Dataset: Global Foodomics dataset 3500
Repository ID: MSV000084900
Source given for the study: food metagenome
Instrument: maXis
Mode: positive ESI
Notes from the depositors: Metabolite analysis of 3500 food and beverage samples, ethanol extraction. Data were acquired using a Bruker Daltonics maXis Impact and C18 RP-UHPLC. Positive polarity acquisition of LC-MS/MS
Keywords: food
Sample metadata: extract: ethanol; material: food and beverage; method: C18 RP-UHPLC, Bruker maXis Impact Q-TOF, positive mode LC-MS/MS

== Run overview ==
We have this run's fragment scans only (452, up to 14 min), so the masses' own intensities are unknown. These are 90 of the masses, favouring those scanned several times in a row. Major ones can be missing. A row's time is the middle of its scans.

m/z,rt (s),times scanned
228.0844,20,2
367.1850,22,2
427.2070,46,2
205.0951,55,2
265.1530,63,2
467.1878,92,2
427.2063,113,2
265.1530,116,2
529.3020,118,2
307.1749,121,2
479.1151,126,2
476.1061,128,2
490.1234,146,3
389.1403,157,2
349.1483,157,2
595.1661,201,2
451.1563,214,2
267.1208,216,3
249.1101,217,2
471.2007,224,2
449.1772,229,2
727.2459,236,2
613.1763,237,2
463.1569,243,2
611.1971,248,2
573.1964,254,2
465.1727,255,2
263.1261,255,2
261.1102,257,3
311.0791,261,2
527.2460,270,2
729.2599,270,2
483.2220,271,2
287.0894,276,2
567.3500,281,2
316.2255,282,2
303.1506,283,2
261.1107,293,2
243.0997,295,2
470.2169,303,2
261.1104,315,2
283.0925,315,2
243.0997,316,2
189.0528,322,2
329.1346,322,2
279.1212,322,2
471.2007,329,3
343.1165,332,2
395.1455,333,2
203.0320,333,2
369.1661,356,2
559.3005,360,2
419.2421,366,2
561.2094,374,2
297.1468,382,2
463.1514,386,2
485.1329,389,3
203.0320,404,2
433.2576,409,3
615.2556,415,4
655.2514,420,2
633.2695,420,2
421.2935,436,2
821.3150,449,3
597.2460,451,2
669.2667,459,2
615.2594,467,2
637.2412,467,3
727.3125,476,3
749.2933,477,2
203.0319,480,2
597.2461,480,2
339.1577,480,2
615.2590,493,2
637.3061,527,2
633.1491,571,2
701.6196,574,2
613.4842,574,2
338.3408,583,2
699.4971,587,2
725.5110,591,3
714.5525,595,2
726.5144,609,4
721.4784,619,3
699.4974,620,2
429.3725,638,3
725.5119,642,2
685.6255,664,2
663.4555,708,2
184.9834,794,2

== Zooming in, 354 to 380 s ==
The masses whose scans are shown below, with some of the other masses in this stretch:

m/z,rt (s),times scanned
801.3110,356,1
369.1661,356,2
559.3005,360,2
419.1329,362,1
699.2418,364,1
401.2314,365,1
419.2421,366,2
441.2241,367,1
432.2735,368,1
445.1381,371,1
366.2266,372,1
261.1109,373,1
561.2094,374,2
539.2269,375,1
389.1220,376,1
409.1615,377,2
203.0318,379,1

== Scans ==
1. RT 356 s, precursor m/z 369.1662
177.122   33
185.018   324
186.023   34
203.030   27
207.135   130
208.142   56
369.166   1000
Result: [M+Na]+ of C20H26O5; best candidate, uncertain: COC(C)(C)C(O)CCC(C)=CCOc1ccc2ccc(=O)oc2c1.
Possible structures for C20H26O5 [M+Na]+ (probability):
  COC(C)(C)C(O)CCC(C)=CCOc1ccc2ccc(=O)oc2c1 55%
  not listed 45%
Peak assignments:
  177.122: C10H18NaO+
  185.018: C9H6NaO3+
  369.166: C20H26NaO5+ (precursor)

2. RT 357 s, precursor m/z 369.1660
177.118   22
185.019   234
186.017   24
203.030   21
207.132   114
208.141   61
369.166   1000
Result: [M+Na]+ of C20H26O5; best candidate, uncertain: COC(C)(C)C(O)CCC(C)=CCOc1ccc2ccc(=O)oc2c1.
Possible structures for C20H26O5 [M+Na]+ (probability):
  COC(C)(C)C(O)CCC(C)=CCOc1ccc2ccc(=O)oc2c1 55%
  not listed 45%
Peak assignments:
  185.019: C9H6NaO3+
  207.132: C11H20NaO2+
  369.166: C20H26NaO5+ (precursor)

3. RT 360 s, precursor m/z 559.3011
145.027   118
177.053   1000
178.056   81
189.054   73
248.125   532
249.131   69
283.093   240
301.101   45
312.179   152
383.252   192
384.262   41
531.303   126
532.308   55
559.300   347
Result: Best ion formula, uncertain: C30H48NaO6S+. Another ion of the same compound would help confirm this.
Peak assignments:
  177.053: C10H9O3+
  531.303: C29H48NaO5S+ loss of CO
  559.300: C30H48NaO6S+ (precursor)

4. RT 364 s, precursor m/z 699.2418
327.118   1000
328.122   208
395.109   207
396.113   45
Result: Formula candidates: C32H43O17+, score 0.23; C39H39O12+, score 0.19. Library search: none.

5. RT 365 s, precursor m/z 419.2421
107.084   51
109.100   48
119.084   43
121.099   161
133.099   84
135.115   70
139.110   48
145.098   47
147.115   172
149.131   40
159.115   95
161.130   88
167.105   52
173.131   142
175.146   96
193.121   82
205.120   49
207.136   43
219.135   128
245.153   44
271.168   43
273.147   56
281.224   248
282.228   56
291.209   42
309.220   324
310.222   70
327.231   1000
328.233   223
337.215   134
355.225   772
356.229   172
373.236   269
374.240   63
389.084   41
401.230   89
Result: [M+H]+ of C24H34O6; best candidate, uncertain: CC(C)C1=CC23CCC4C(C)(C(=O)O)CCCC4(C)C2CC1C(C(=O)O)C3C(=O)O.
Possible structures for C24H34O6 [M+H]+ (probability):
  CC(C)C1=CC23CCC4C(C)(C(=O)O)CCCC4(C)C2CC1C(C(=O)O)C3C(=O)O 56%
  CC(C)C12C=C3C(CC4C(C)(C(=O)O)CCCC4(C)C3CC1)C(C(=O)O)C2C(=O)O 7%
  CC(C)C1=CC23CCC4C(C)(C(=O)O)CCCC4(C)C2CC1C(OC=O)C3OC=O 5%
  CC(C)C1=CC23CCC4C(C)(C(=O)O)CCCC4(C)C2CC1C(OC=O)C3C(=O)O 5%
  not listed 27%
Peak assignments:
  107.084: C8H11+
  109.100: C8H13+
  119.084: C9H11+
  121.099: C9H13+
  133.099: C10H13+
  135.115: C10H15+
  139.110: C9H15O+
  145.098: C11H13+
  147.115: C11H15+
  149.131: C11H17+
  159.115: C12H15+
  161.130: C12H17+
  167.105: C10H15O2+
  173.131: C13H17+
  175.146: C13H19+
  193.121: C12H17O2+
  205.120: C13H17O2+
  207.136: C13H19O2+
  219.135: C14H19O2+
  245.153: C16H21O2+
  271.168: C18H23O2+
  273.147: C17H21O3+
  281.224: C21H29+
  291.209: C22H27+
  309.220: C22H29O+
  327.231: C22H31O2+ loss of C2H4O4
  337.215: C23H29O2+
  355.225: C23H31O3+ loss of CH2O2 + H2O
  373.236: C23H33O4+ loss of CH2O2
  401.230: C24H33O5+ loss of H2O

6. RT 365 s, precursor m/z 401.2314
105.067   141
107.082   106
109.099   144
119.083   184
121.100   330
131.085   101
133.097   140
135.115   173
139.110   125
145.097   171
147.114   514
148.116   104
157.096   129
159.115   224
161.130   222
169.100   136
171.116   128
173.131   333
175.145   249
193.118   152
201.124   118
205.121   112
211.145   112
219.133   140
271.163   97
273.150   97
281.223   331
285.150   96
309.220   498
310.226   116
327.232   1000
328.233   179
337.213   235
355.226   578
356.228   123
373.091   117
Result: Elutes with scan 5, and the two masses fit one molecule, C24H34O6, as [M+H]+ there and [M+H-H2O]+ here. That would make the ion C24H33O5+.
Possible structures (probability):
  CC(C)C1=CC23CCC4C(C)(C(=O)O)CCCC4(C)C2CC1C1C(=O)OC(=O)C13 as [M+H]+ 10%
  CC(C)C1=CC23CCC4C(C)(C(=O)O)CCCC4(C)C2CC1C(C(=O)O)C3C(=O)O as [M+H-H2O]+ 9%
  not listed 81%
Peak assignments:
  105.067: C8H9+
  109.099: C8H13+
  119.083: C9H11+
  121.100: C9H13+
  131.085: C10H11+
  135.115: C10H15+
  139.110: C9H15O+
  147.114: C11H15+
  159.115: C12H15+
  161.130: C12H17+
  169.100: C13H13+
  171.116: C13H15+
  173.131: C13H17+
  175.145: C13H19+
  193.118: C12H17O2+
  201.124: C14H17O+
  205.121: C13H17O2+
  211.145: C16H19+
  219.133: C14H19O2+
  271.163: C18H23O2+
  281.223: C21H29+
  309.220: C22H29O+ loss of C2H4O4
  327.232: C22H31O2+ loss of C2H2O3
  337.213: C23H29O2+ loss of CH2O2 + H2O
  355.226: C23H31O3+ loss of CH2O2

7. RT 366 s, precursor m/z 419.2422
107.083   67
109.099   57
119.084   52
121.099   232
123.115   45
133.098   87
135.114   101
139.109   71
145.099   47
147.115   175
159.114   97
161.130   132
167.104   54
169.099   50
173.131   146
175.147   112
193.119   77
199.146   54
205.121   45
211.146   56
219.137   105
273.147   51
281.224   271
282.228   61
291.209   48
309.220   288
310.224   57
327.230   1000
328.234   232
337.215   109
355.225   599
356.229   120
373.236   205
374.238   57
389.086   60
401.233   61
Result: [M+H]+ of C24H34O6; best candidate, uncertain: CC(C)C1=CC23CCC4C(C)(C(=O)O)CCCC4(C)C2CC1C(C(=O)O)C3C(=O)O.
Possible structures for C24H34O6 [M+H]+ (probability):
  CC(C)C1=CC23CCC4C(C)(C(=O)O)CCCC4(C)C2CC1C(C(=O)O)C3C(=O)O 56%
  CC(C)C12C=C3C(CC4C(C)(C(=O)O)CCCC4(C)C3CC1)C(C(=O)O)C2C(=O)O 7%
  CC(C)C1=CC23CCC4C(C)(C(=O)O)CCCC4(C)C2CC1C(OC=O)C3OC=O 5%
  CC(C)C1=CC23CCC4C(C)(C(=O)O)CCCC4(C)C2CC1C(OC=O)C3C(=O)O 5%
  not listed 27%
Peak assignments:
  107.083: C8H11+
  109.099: C8H13+
  119.084: C9H11+
  121.099: C9H13+
  123.115: C9H15+
  133.098: C10H13+
  135.114: C10H15+
  139.109: C9H15O+
  145.099: C11H13+
  147.115: C11H15+
  159.114: C12H15+
  161.130: C12H17+
  167.104: C10H15O2+
  169.099: C13H13+
  173.131: C13H17+
  175.147: C13H19+
  193.119: C12H17O2+
  199.146: C15H19+
  205.121: C13H17O2+
  211.146: C16H19+
  219.137: C14H19O2+
  273.147: C17H21O3+
  281.224: C21H29+
  291.209: C22H27+
  309.220: C22H29O+
  327.230: C22H31O2+ loss of C2H4O4
  337.215: C23H29O2+
  355.225: C23H31O3+ loss of CH2O2 + H2O
  373.236: C23H33O4+ loss of CH2O2

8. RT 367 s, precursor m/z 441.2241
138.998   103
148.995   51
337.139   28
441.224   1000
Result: Appears at about the same time as scan 5, and the two masses fit one molecule, C24H34O6, as [M+H]+ there and [M+Na]+ here. The ion is then C24H34NaO6+.
Peak assignments:
  138.998: C4H4NaO4+
  441.224: C24H34NaO6+ (precursor)

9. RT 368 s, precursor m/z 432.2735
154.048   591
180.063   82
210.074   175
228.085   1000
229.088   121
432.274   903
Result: Formula candidates: C22H42NO5S+, score 0.25. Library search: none.

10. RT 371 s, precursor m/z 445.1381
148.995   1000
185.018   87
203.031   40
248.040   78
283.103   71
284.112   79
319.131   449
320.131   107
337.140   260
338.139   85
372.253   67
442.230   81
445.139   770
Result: Likely formula C21H27O7P ([M+Na]+, ion C21H27NaO7P+).
Possible structures for C21H27O7P [M+Na]+ (probability):
  CCOP(=O)(O)OCC(C)=CCCC(C)=CCOc1ccc2ccc(=O)oc2c1 (in silico) 17%
  not listed 83%
Peak assignments:
  148.995: C2H7NaO4P+

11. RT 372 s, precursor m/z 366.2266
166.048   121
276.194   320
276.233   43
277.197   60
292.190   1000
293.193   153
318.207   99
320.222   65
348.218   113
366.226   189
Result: Composition C20H32NO5+; not identified further.
Peak assignments:
  166.048: C8H8NO3+
  276.194: C17H26NO2+ loss of C3H6O3
  292.190: C17H26NO3+ loss of C3H6O2
  366.226: C20H32NO5+ (precursor)

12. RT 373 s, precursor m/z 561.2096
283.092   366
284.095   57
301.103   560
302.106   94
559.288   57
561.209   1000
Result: Likely formula C30H34O9 ([M+Na]+, ion C30H34NaO9+).
Possible structures for C30H34O9 [M+Na]+ (probability):
  COc1ccc2c(c1CC(O)C(C)(C)O)OC1(C=C2)OC(Cc2c(OC)ccc3ccc(=O)oc23)C(C)(C)O1 22%
  COc1ccc2ccc(=O)oc2c1CC(OC(Cc1c(OC)ccc2ccc(=O)oc12)C(C)(C)O)C(C)(C)O (in silico) 7%
  C=C(C(=O)OC1CC(=O)C(C2OC(=O)C(=C)C2CCC(C)=O)=C1C)C(C=C1C(=O)C=CC1(C)O)CCC(C)=O 6%
  not listed 65%

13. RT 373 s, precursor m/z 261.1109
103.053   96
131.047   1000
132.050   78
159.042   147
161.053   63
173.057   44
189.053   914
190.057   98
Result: Composition C15H17O4+; not identified further. Likely class: Coumarins and derivatives.
Peak assignments:
  103.053: C8H7+
  131.047: C9H7O+
  159.042: C10H7O2+
  173.057: C11H9O2+ loss of C4H8O2
  189.053: C11H9O3+ loss of C4H8O

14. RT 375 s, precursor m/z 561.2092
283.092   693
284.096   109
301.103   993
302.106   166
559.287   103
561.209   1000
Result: Likely formula C30H34O9 ([M+Na]+, ion C30H34NaO9+).
Possible structures for C30H34O9 [M+Na]+ (probability):
  COc1ccc2c(c1CC(O)C(C)(C)O)OC1(C=C2)OC(Cc2c(OC)ccc3ccc(=O)oc23)C(C)(C)O1 22%
  COc1ccc2ccc(=O)oc2c1CC(OC(Cc1c(OC)ccc2ccc(=O)oc12)C(C)(C)O)C(C)(C)O (in silico) 7%
  C=C(C(=O)OC1CC(=O)C(C2OC(=O)C(=C)C2CCC(C)=O)=C1C)C(C=C1C(=O)C=CC1(C)O)CCC(C)=O 6%
  not listed 65%

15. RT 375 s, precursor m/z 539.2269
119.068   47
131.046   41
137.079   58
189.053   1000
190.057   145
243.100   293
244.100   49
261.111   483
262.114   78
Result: Appears at about the same time as scan 12, and the two masses fit one molecule, C30H34O9, as [M+Na]+ there and [M+H]+ here. The ion is then C30H35O9+.
Possible structures for C30H34O9 [M+H]+ (probability):
  COc1ccc2ccc(=O)oc2c1CC(OC(Cc1c(OC)ccc2ccc(=O)oc12)C(C)(C)O)C(C)(C)O (in silico) 11%
  COc1ccc2c(c1CC(O)C(C)(C)O)OC1(C=C2)OC(Cc2c(OC)ccc3ccc(=O)oc23)C(C)(C)O1 6%
  not listed 83%
Peak assignments:
  119.068: C5H11O3+
  131.046: C9H7O+
  137.079: C5H13O4+
  189.053: C11H9O3+
  243.100: C15H15O3+
  261.111: C15H17O4+

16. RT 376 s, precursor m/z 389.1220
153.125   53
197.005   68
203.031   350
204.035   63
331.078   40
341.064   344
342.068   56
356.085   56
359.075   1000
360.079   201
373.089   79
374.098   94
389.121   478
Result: 5-Demethylnobiletin, C20H20O8, [M+H]+, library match (level 2). SMILES COc1ccc(-c2cc(=O)c3c(O)c(OC)c(OC)c(OC)c3o2)cc1OC. Class: Flavonoids.
Peak assignments:
  197.005: C8H5O6+
  331.078: C17H15O7+ loss of C3H6O
  341.064: C18H13O7+
  359.075: C18H15O8+ loss of C2H6
  373.089: C19H17O8+ loss of CH4
  389.121: C20H21O8+ (precursor)

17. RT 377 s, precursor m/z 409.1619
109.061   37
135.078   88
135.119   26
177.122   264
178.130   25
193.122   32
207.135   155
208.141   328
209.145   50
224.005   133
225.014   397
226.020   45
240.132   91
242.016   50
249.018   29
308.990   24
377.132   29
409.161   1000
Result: Likely formula C22H26O6 ([M+Na]+, ion C22H26NaO6+).
Possible structures for C22H26O6 [M+Na]+ (probability):
  COC(C)(C)C(O)CCC(C)=CCOc1c2ccoc2cc2oc(=O)ccc12 17%
  COC(CCC(C)=CCOc1c2ccoc2cc2oc(=O)ccc12)C(C)(C)O 10%
  not listed 73%
Peak assignments:
  109.061: C5H10NaO+
  177.122: C10H18NaO+
  193.122: C12H17O2+
  377.132: C21H22NaO5+ loss of CH4O
  409.161: C22H26NaO6+ (precursor)

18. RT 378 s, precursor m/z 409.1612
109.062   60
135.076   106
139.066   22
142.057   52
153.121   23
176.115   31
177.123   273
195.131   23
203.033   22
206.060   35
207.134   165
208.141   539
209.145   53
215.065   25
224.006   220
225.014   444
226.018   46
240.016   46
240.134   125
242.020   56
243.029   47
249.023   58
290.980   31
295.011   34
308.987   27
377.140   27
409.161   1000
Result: Composition C22H26NaO6+; not identified further.
Peak assignments:
  135.076: C7H12NaO+
  177.123: C10H18NaO+
  195.131: C10H20NaO2+
  203.033: C11H7O4+
  215.065: C11H12NaO3+
  409.161: C22H26NaO6+ (precursor)

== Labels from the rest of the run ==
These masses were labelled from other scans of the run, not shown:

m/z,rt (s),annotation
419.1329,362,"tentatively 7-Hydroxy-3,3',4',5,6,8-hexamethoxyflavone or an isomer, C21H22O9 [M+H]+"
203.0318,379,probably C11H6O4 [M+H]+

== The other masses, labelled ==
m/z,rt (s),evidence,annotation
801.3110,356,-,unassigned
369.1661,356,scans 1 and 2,"tentatively COC(C)(C)C(O)CCC(C)=CCOc1ccc2ccc(=O)oc2c1, C20H26O5 [M+Na]+"
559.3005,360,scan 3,tentatively C30H48NaO6S+
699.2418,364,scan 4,unassigned
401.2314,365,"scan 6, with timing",probably [M+H-H2O]+ of the molecule that gives 419.2421 (C24H34O6)
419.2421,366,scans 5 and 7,"tentatively CC(C)C1=CC23CCC4C(C)(C(=O)O)CCCC4(C)C2CC1C(C(=O)O)C3C(=O)O, C24H34O6 [M+H]+"
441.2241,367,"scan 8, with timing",probably [M+Na]+ of the molecule that gives 419.2421 (C24H34O6)
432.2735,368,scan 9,unassigned
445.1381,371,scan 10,probably C21H27O7P [M+Na]+
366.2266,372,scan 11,C20H32NO5+
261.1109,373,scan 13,C15H17O4+
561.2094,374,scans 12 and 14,probably C30H34O9 [M+Na]+
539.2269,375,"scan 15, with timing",probably [M+H]+ of the molecule that gives 561.2094 (C30H34O9)
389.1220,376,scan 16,"putatively 5-Demethylnobiletin, C20H20O8 [M+H]+"
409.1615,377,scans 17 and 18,probably C22H26O6 [M+Na]+

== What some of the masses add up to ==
- At 366 s, 3 masses probably come from one molecule, tentatively CC(C)C1=CC23CCC4C(C)(C(=O)O)CCCC4(C)C2CC1C(C(=O)O)C3C(=O)O (C24H34O6): 419.2421 [M+H]+, 441.2241 [M+Na]+ and 401.2314 [M+H-H2O]+.
- At 374 s, 2 masses probably come from one molecule, C30H34O9: 561.2094 [M+Na]+ and 539.2269 [M+H]+.